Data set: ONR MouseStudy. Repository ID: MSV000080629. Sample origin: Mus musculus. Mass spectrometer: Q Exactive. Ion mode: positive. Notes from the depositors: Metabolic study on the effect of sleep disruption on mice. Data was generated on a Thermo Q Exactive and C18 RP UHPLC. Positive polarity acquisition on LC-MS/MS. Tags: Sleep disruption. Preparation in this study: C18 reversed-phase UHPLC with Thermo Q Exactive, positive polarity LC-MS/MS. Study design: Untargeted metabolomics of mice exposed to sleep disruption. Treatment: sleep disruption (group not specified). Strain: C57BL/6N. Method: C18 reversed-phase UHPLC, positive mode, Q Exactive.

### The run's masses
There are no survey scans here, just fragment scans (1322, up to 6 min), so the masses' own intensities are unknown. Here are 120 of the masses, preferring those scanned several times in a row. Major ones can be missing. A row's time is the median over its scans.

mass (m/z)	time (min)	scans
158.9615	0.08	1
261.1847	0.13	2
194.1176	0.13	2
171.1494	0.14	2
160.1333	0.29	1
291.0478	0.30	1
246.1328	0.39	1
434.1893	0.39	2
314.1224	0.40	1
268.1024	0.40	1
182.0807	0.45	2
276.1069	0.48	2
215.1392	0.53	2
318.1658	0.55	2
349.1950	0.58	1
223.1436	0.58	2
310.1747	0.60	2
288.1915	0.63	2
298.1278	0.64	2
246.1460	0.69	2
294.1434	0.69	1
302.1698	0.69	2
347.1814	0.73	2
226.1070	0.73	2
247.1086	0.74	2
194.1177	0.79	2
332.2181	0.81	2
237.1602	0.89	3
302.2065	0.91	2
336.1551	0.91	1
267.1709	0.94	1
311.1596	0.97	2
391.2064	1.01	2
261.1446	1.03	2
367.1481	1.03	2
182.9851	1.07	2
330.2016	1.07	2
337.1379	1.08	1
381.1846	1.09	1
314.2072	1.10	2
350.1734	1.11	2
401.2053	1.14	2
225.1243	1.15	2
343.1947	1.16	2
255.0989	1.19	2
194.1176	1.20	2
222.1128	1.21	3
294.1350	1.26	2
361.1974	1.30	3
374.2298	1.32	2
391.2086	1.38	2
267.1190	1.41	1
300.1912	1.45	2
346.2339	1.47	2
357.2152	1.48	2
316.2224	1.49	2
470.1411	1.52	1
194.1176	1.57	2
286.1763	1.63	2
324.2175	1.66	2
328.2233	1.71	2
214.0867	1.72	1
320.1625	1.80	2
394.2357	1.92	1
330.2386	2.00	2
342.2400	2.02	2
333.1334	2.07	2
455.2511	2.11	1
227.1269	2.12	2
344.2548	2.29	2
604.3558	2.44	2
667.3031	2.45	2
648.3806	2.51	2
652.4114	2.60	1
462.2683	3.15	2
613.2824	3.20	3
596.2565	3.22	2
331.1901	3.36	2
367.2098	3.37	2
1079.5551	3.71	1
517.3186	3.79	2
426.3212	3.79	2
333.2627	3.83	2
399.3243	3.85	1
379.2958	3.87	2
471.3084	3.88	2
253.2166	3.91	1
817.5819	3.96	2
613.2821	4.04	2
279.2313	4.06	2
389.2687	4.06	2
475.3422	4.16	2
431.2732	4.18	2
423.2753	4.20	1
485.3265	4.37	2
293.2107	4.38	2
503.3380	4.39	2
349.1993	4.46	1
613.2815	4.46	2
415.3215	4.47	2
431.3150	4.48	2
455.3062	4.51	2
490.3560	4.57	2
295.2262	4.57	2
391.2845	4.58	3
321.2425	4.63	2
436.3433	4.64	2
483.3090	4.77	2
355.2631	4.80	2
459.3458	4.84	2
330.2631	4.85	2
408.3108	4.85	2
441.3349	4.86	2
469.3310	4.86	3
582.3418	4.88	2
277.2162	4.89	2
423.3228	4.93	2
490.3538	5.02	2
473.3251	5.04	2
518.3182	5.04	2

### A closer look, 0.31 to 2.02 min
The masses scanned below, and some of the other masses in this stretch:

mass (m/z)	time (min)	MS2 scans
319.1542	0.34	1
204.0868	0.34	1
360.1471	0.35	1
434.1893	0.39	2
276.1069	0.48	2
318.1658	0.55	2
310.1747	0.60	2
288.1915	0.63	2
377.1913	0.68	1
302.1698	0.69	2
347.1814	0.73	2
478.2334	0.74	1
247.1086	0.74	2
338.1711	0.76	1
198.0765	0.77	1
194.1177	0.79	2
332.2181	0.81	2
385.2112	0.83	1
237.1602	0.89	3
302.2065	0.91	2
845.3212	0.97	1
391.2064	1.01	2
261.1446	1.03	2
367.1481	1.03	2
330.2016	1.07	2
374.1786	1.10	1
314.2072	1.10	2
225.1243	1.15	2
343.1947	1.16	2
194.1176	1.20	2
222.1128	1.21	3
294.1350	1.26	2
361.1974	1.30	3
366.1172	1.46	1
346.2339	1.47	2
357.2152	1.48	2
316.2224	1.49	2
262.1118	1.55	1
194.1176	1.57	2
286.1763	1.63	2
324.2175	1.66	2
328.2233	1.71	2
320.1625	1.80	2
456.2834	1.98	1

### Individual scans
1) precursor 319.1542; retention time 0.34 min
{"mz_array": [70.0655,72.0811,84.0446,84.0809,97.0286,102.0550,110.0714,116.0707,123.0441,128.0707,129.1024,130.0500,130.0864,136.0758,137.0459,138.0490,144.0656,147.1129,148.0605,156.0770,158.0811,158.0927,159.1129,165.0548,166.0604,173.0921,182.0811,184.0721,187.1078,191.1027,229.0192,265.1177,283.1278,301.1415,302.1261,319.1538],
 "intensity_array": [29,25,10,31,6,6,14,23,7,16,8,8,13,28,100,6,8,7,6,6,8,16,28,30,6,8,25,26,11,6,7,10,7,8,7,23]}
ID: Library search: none. No formula scored well. Fragments with one fitting formula: 173.0921 C7H13N2O3+, 159.1129 C7H15N2O2+, 147.1129 C6H15N2O2+, 144.0656 C6H10NO3+, 136.0758 C8H10NO+, 130.0864 C6H12NO2+, 130.0500 C5H8NO3+, 129.1024 C6H13N2O+, 128.0707 C6H10NO2+, 123.0441 C7H7O2+, 116.0707 C5H10NO2+, 102.0550 C4H8NO2+, 97.0286 C5H5O2+, 84.0809 C5H10N+, 84.0446 C4H6NO+, 72.0811 C4H10N+, 70.0655 C4H8N+.

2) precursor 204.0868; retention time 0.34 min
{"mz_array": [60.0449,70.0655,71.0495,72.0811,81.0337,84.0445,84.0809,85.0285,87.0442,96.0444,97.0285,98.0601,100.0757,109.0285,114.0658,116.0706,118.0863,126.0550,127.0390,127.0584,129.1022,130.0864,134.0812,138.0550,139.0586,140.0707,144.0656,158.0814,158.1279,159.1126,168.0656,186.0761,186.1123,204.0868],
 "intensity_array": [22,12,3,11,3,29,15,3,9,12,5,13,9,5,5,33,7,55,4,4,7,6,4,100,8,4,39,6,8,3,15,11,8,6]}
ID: Likely N-acetylglucosamine, CC(=O)NC1C(O)OC(CO)C(O)C1O or a close isomer (C8H15NO6, [M+H-H2O]+).
Fragment ions: 204.0868 C8H14NO5+ (precursor) | 186.0761 C8H12NO4+ (loss of H2O) | 168.0656 C8H10NO3+ (loss of 2 H2O) | 158.0814 C7H12NO3+ (loss of CH2O2) | 144.0656 C6H10NO3+ (loss of C2H4O2) | 138.0550 C7H8NO2+ | 130.0864 C6H12NO2+ (loss of C2H2O3) | 126.0550 C6H8NO2+ (loss of C2H6O3) | 118.0863 C5H12NO2+ (loss of C3H2O3) | 116.0706 C5H10NO2+ (loss of C3H4O3) | 109.0285 C6H5O2+ | 100.0757 C5H10NO+ | 98.0601 C5H8NO+ | 97.0285 C5H5O2+ | 96.0444 C5H6NO+ | 87.0442 C4H7O2+ | 84.0809 C5H10N+ | 84.0445 C4H6NO+ | 72.0811 C4H10N+ | 70.0655 C4H8N+ | 60.0449 C2H6NO+
Candidates for C8H15NO6 [M+H-H2O]+, with the chance of each: 0.44 N-acetylglucosamine, CC(=O)NC1C(O)OC(CO)C(O)C1O | 0.05 N-Acetyl-D-Mannosamine, CC(=O)NC(C=O)C(O)C(O)C(O)CO | 0.04 CC(=O)NC1C(O)C(O)OC(CO)C1O | 0.47 something else

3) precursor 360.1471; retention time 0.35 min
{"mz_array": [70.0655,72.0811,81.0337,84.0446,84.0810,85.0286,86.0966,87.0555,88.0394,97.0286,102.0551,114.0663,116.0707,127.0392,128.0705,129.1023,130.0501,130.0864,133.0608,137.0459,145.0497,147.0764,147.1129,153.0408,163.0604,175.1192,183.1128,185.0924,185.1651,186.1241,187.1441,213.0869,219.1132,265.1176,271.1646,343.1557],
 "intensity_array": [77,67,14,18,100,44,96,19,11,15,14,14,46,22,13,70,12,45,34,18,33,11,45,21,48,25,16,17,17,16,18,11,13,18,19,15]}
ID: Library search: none. No formula scored well. Fragments with one fitting formula: 147.1129 C6H15N2O2+, 147.0764 C5H11N2O3+, 130.0864 C6H12NO2+, 130.0501 C5H8NO3+, 129.1023 C6H13N2O+, 127.0392 C6H7O3+, 116.0707 C5H10NO2+, 102.0551 C4H8NO2+, 97.0286 C5H5O2+, 88.0394 C3H6NO2+, 87.0555 C3H7N2O+, 86.0966 C5H12N+, 85.0286 C4H5O2+, 84.0810 C5H10N+, 84.0446 C4H6NO+, 81.0337 C5H5O+, 72.0811 C4H10N+, 70.0655 C4H8N+.

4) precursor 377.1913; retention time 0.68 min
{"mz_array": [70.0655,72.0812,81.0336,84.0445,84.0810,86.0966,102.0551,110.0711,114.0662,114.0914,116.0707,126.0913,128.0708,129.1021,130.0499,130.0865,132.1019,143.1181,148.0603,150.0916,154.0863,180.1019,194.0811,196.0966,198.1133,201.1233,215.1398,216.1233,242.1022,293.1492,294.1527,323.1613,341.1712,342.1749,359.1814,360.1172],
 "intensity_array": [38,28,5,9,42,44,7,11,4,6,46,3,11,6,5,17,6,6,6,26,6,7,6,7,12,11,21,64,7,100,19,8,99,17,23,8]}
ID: Likely formula C16H28N2O8 ([M+H]+, ion C16H29N2O8+). Likely class: Carboxylic acids and derivatives.
Fragment ions: 359.1814 C16H27N2O7+ (loss of H2O) | 341.1712 C16H25N2O6+ (loss of 2 H2O) | 323.1613 C16H23N2O5+ (loss of 3 H2O) | 293.1492 C15H21N2O4+ | 242.1022 C11H16NO5+ | 216.1233 C10H18NO4+ | 215.1398 C10H19N2O3+ | 201.1233 C9H17N2O3+ | 198.1133 C10H16NO3+ | 196.0966 C10H14NO3+ | 194.0811 C10H12NO3+ | 180.1019 C10H14NO2+ | 154.0863 C8H12NO2+ | 150.0916 C9H12NO+ | 148.0603 C5H10NO4+ | 143.1181 C7H15N2O+ | 132.1019 C6H14NO2+ | 130.0865 C6H12NO2+ | 130.0499 C5H8NO3+ | 129.1021 C6H13N2O+ | 128.0708 C6H10NO2+ | 116.0707 C5H10NO2+ | 114.0914 C6H12NO+ | 102.0551 C4H8NO2+ | 86.0966 C5H12N+ | 84.0810 C5H10N+ | 84.0445 C4H6NO+ | 81.0336 C5H5O+ | 72.0812 C4H10N+ | 70.0655 C4H8N+
Candidates for C16H28N2O8 [M+H]+, with the chance of each: 0.09 CC(C)C(NCC(=O)C(O)C(O)C(O)CO)C(=O)N1CCCC1C(=O)O (in silico) | 0.05 CC(C)C(NCC1(O)OC(CO)C(O)C1O)C(=O)N1CCCC1C(=O)O (in silico) | 0.86 something else

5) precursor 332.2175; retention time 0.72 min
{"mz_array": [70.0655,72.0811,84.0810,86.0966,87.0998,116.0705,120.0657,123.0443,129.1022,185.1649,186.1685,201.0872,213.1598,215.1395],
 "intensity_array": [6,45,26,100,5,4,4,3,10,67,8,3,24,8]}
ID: Likely formula C15H29N3O5 ([M+H]+, ion C15H30N3O5+).
Fragment ions: 215.1395 C10H19N2O3+ | 213.1598 C11H21N2O2+ | 185.1649 C10H21N2O+ | 129.1022 C6H13N2O+ | 116.0705 C5H10NO2+ | 86.0966 C5H12N+ | 84.0810 C5H10N+ | 72.0811 C4H10N+ | 70.0655 C4H8N+
Candidates for C15H29N3O5 [M+H]+, with the chance of each: 0.09 Leu-Val-Thr, CC(C)CC(N)C(=O)NC(C(=O)NC(C(=O)O)C(C)O)C(C)C | 0.03 Ile-Val-Thr, CCC(C)C(N)C(=O)NC(C(=O)NC(C(=O)O)C(C)O)C(C)C | 0.88 something else

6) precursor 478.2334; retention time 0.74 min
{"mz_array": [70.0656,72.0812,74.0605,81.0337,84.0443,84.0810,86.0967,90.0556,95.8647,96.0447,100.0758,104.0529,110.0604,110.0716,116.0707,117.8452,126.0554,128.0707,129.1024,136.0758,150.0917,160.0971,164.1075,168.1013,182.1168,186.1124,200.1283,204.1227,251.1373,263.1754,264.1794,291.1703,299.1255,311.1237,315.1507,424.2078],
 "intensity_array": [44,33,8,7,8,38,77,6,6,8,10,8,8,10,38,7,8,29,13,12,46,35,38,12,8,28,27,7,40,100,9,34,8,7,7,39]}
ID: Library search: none. Ranked ion formulas (unconfirmed): C27H32N3O5+ 0.33. Fragments with one fitting formula: 164.1075 C10H14NO+, 160.0971 C7H14NO3+, 150.0917 C9H12NO+, 136.0758 C8H10NO+, 129.1024 C6H13N2O+, 128.0707 C6H10NO2+, 126.0554 C6H8NO2+, 116.0707 C5H10NO2+, 110.0604 C6H8NO+, 100.0758 C5H10NO+, 96.0447 C5H6NO+, 90.0556 C3H8NO2+, 86.0967 C5H12N+, 84.0810 C5H10N+, 84.0443 C4H6NO+, 81.0337 C5H5O+, 74.0605 C3H8NO+, 72.0812 C4H10N+, 70.0656 C4H8N+.

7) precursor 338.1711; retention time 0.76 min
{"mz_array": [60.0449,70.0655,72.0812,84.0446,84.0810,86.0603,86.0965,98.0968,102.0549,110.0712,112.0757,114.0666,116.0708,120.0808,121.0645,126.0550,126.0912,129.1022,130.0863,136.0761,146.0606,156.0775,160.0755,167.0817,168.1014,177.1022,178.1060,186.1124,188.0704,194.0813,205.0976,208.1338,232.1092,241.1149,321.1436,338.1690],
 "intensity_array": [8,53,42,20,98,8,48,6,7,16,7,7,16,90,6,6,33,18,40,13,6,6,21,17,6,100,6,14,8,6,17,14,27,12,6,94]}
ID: Likely formula C16H23N3O5 ([M+H]+, ion C16H24N3O5+).
Fragment ions: 338.1690 C16H24N3O5+ (precursor) | 321.1436 C16H21N2O5+ (loss of NH3) | 208.1338 C12H18NO2+ | 205.0976 C11H13N2O2+ | 194.0813 C10H12NO3+ | 188.0704 C11H10NO2+ | 186.1124 C9H16NO3+ | 177.1022 C10H13N2O+ | 168.1014 C9H14NO2+ | 167.0817 C8H11N2O2+ | 160.0755 C10H10NO+ | 156.0775 C6H10N3O2+ | 146.0606 C9H8NO+ | 136.0761 C8H10NO+ | 130.0863 C6H12NO2+ | 129.1022 C6H13N2O+ | 126.0912 C7H12NO+ | 126.0550 C6H8NO2+ | 121.0645 C8H9O+ | 120.0808 C8H10N+ | 116.0708 C5H10NO2+ | 114.0666 C4H8N3O+ | 112.0757 C6H10NO+ | 110.0712 C5H8N3+ | 102.0549 C4H8NO2+ | 98.0968 C6H12N+ | 86.0965 C5H12N+ | 86.0603 C4H8NO+ | 84.0810 C5H10N+ | 84.0446 C4H6NO+ | 72.0812 C4H10N+ | 70.0655 C4H8N+ | 60.0449 C2H6NO+

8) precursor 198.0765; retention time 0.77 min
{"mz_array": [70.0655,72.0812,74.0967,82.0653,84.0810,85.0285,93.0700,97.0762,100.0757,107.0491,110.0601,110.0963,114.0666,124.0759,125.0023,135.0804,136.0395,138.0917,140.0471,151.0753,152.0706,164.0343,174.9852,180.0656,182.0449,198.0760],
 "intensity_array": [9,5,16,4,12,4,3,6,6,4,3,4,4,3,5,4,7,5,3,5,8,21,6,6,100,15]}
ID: The ion is C9H12NO4+.
Fragment ions: 198.0760 C9H12NO4+ (precursor) | 182.0449 C8H8NO4+ (loss of CH4) | 180.0656 C9H10NO3+ (loss of H2O) | 164.0343 C8H6NO3+ | 152.0706 C8H10NO2+ (loss of CH2O2) | 136.0395 C7H6NO2+ (loss of C2H6O2) | 107.0491 C7H7O+ (loss of C2H5NO3) | 100.0757 C5H10NO+ (loss of C4H2O3) | 84.0810 C5H10N+ | 70.0655 C4H8N+

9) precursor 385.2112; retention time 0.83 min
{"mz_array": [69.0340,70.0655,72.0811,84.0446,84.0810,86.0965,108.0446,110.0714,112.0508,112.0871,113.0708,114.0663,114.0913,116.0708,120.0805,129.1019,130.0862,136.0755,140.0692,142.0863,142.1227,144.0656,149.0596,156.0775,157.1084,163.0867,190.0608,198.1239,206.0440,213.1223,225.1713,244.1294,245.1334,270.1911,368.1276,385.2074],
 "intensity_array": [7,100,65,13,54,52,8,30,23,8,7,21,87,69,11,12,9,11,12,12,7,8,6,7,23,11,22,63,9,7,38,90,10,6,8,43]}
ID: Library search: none. No formula scored well. Fragments with one fitting formula: 157.1084 C6H13N4O+, 144.0656 C6H10NO3+, 142.1227 C8H16NO+, 142.0863 C7H12NO2+, 120.0805 C8H10N+, 116.0708 C5H10NO2+, 113.0708 C5H9N2O+, 108.0446 C6H6NO+, 86.0965 C5H12N+, 84.0810 C5H10N+, 84.0446 C4H6NO+, 72.0811 C4H10N+, 70.0655 C4H8N+, 69.0340 C4H5O+.

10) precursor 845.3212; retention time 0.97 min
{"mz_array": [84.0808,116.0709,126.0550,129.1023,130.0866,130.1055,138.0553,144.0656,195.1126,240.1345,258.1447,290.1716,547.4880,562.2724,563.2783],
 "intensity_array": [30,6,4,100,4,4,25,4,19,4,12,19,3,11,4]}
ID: Tentative composition C31H54N6O19P+.
Fragment ions: 290.1716 C12H24N3O5+ | 258.1447 C11H20N3O4+ | 240.1345 C11H18N3O3+ | 144.0656 C6H10NO3+ | 138.0553 C7H8NO2+ | 129.1023 C6H13N2O+ | 126.0550 C6H8NO2+ | 116.0709 C5H10NO2+ | 84.0808 C5H10N+
Candidates for C31H53N6O19P [M+H]+, with the chance of each: 0.06 CC(=O)NC1C(O)OC(COP(=O)(O)O)C(O)C1OC(C)C(=O)NC(C)C(=O)NC(CCC(=O)NC(CCCCN)C(=O)NC(C)C(=O)OC(C)C(=O)O)C(=O)O (in silico) | 0.04 CC(=O)NC1C(OP(=O)(O)O)OC(CO)C(O)C1OC(C)C(=O)NC(C)C(=O)NC(CCC(=O)NC(CCCCN)C(=O)NC(C)C(=O)OC(C)C(=O)O)C(=O)O (in silico) | 0.90 something else

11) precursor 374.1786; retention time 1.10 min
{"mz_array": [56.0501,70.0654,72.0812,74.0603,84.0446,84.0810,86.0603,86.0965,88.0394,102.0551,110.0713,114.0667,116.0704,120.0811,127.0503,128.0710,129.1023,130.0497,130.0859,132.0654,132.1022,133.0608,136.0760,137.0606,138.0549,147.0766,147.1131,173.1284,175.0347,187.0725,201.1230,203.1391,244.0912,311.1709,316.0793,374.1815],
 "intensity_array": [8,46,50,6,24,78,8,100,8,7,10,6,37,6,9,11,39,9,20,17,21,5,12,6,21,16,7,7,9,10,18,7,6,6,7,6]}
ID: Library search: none. No formula scored well. Fragments with one fitting formula: 147.1131 C6H15N2O2+, 147.0766 C5H11N2O3+, 136.0760 C8H10NO+, 132.1022 C6H14NO2+, 132.0654 C5H10NO3+, 130.0497 C5H8NO3+, 129.1023 C6H13N2O+, 128.0710 C6H10NO2+, 127.0503 C5H7N2O2+, 120.0811 C8H10N+, 116.0704 C5H10NO2+, 110.0713 C5H8N3+, 102.0551 C4H8NO2+, 88.0394 C3H6NO2+, 86.0965 C5H12N+, 86.0603 C4H8NO+, 84.0810 C5H10N+, 84.0446 C4H6NO+, 74.0603 C3H8NO+, 72.0812 C4H10N+, 70.0654 C4H8N+, 56.0501 C3H6N+.

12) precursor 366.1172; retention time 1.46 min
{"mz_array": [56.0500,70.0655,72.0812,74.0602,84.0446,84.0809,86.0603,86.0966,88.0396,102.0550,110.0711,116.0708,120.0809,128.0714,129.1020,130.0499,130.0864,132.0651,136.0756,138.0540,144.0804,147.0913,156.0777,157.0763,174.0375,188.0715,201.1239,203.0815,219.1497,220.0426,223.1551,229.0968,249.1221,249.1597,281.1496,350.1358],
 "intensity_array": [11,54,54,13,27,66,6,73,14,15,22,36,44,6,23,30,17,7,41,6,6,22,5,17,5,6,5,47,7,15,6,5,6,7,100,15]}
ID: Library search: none. No formula scored well. Fragments with one fitting formula: 157.0763 C10H9N2+, 147.0913 C9H11N2+, 144.0804 C10H10N+, 132.0651 C5H10NO3+, 130.0864 C6H12NO2+, 130.0499 C5H8NO3+, 128.0714 C6H10NO2+, 120.0809 C8H10N+, 116.0708 C5H10NO2+, 110.0711 C5H8N3+, 102.0550 C4H8NO2+, 88.0396 C3H6NO2+, 86.0966 C5H12N+, 86.0603 C4H8NO+, 84.0809 C5H10N+, 84.0446 C4H6NO+, 74.0602 C3H8NO+, 72.0812 C4H10N+, 70.0655 C4H8N+, 56.0500 C3H6N+.

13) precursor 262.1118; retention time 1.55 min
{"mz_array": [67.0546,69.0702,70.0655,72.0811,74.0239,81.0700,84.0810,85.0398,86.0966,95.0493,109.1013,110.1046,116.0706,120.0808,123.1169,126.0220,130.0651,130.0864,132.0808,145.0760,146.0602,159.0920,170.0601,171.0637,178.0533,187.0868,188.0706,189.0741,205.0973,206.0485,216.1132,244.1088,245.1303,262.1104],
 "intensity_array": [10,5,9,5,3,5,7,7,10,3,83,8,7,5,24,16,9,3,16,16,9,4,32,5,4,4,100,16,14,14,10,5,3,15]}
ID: Tentative composition C11H20NO4S+.

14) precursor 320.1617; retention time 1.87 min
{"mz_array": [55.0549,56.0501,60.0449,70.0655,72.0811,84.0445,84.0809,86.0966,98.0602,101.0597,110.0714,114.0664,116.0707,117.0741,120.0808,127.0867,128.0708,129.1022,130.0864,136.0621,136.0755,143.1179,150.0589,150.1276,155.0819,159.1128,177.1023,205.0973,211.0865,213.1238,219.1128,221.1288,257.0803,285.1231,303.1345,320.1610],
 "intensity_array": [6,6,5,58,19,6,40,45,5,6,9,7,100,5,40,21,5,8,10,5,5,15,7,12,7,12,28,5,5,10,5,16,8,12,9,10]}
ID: Likely Gly-Phe-Pro, NCC(=O)NC(Cc1ccccc1)C(=O)N1CCCC1C(=O)O or a close isomer (C16H21N3O4, [M+H]+).
Fragment ions: 320.1610 C16H22N3O4+ (precursor) | 303.1345 C16H19N2O4+ (loss of NH3) | 285.1231 C16H17N2O3+ (loss of H2O + NH3) | 221.1288 C12H17N2O2+ (loss of C4H5NO2) | 219.1128 C12H15N2O2+ | 213.1238 C10H17N2O3+ | 211.0865 C13H11N2O+ | 205.0973 C11H13N2O2+ | 177.1023 C10H13N2O+ | 159.1128 C7H15N2O2+ | 155.0819 C7H11N2O2+ | 150.1276 C10H16N+ | 143.1179 C7H15N2O+ | 136.0755 C8H10NO+ | 130.0864 C6H12NO2+ | 129.1022 C6H13N2O+ | 128.0708 C6H10NO2+ | 127.0867 C6H11N2O+ | 120.0808 C8H10N+ | 116.0707 C5H10NO2+ | 114.0664 C4H8N3O+ | 110.0714 C5H8N3+ | 101.0597 C5H9O2+ | 98.0602 C5H8NO+ | 86.0966 C5H12N+ | 84.0809 C5H10N+ | 84.0445 C4H6NO+ | 72.0811 C4H10N+ | 70.0655 C4H8N+ | 60.0449 C2H6NO+ | 56.0501 C3H6N+ | 55.0549 C4H7+

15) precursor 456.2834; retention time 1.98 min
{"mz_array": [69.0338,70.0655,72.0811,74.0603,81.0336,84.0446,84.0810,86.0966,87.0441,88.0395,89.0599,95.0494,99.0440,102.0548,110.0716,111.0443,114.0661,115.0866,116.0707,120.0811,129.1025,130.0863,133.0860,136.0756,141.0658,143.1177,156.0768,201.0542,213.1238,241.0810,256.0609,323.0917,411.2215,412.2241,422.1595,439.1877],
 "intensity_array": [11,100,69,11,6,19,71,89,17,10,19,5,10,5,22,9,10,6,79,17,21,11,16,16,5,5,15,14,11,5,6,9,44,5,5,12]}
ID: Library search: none. No formula scored well. Fragments with one fitting formula: 156.0768 C6H10N3O2+, 141.0658 C6H9N2O2+, 133.0860 C6H13O3+, 130.0863 C6H12NO2+, 129.1025 C6H13N2O+, 120.0811 C8H10N+, 116.0707 C5H10NO2+, 115.0866 C5H11N2O+, 114.0661 C4H8N3O+, 111.0443 C6H7O2+, 102.0548 C4H8NO2+, 95.0494 C6H7O+, 89.0599 C4H9O2+, 88.0395 C3H6NO2+, 87.0441 C4H7O2+, 86.0966 C5H12N+, 84.0810 C5H10N+, 84.0446 C4H6NO+, 81.0336 C5H5O+, 74.0603 C3H8NO+, 72.0811 C4H10N+, 70.0655 C4H8N+, 69.0338 C4H5O+.

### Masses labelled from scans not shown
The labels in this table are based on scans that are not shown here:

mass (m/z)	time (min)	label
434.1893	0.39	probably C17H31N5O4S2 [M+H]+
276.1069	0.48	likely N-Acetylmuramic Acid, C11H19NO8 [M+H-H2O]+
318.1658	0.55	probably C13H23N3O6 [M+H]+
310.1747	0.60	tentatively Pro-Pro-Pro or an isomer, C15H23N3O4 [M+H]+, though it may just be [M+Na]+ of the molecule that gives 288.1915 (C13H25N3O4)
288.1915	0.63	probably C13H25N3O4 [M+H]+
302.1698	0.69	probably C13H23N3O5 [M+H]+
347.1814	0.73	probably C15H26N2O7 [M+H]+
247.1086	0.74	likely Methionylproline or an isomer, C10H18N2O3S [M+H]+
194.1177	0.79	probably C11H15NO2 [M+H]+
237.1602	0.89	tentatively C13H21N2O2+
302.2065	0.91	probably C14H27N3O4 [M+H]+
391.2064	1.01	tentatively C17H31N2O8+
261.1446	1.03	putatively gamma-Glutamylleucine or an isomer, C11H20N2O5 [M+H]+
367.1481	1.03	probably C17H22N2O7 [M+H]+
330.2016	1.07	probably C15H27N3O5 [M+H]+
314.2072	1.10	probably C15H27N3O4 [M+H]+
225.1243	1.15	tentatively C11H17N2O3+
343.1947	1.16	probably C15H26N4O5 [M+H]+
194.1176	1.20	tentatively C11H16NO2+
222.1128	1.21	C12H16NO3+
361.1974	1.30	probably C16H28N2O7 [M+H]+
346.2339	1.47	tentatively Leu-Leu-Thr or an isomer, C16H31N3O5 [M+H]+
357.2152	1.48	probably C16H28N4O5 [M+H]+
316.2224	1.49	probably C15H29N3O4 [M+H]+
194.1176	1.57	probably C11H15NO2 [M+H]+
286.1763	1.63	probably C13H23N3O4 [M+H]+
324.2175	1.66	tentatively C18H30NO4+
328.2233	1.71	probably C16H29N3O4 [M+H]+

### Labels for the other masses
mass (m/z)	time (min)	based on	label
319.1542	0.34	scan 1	unknown
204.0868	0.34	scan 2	likely N-acetylglucosamine or an isomer, C8H15NO6 [M+H-H2O]+
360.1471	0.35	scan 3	unknown
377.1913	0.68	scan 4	probably C16H28N2O8 [M+H]+
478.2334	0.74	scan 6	unknown
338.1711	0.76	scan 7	probably C16H23N3O5 [M+H]+
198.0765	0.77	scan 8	C9H12NO4+
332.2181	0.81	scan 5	probably C15H29N3O5 [M+H]+
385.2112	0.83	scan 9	unknown
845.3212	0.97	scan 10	tentatively C31H54N6O19P+
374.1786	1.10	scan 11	unknown
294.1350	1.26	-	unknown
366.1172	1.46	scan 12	unknown
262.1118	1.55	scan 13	tentatively C11H20NO4S+
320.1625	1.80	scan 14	likely Gly-Phe-Pro or an isomer, C16H21N3O4 [M+H]+
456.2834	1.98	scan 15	unknown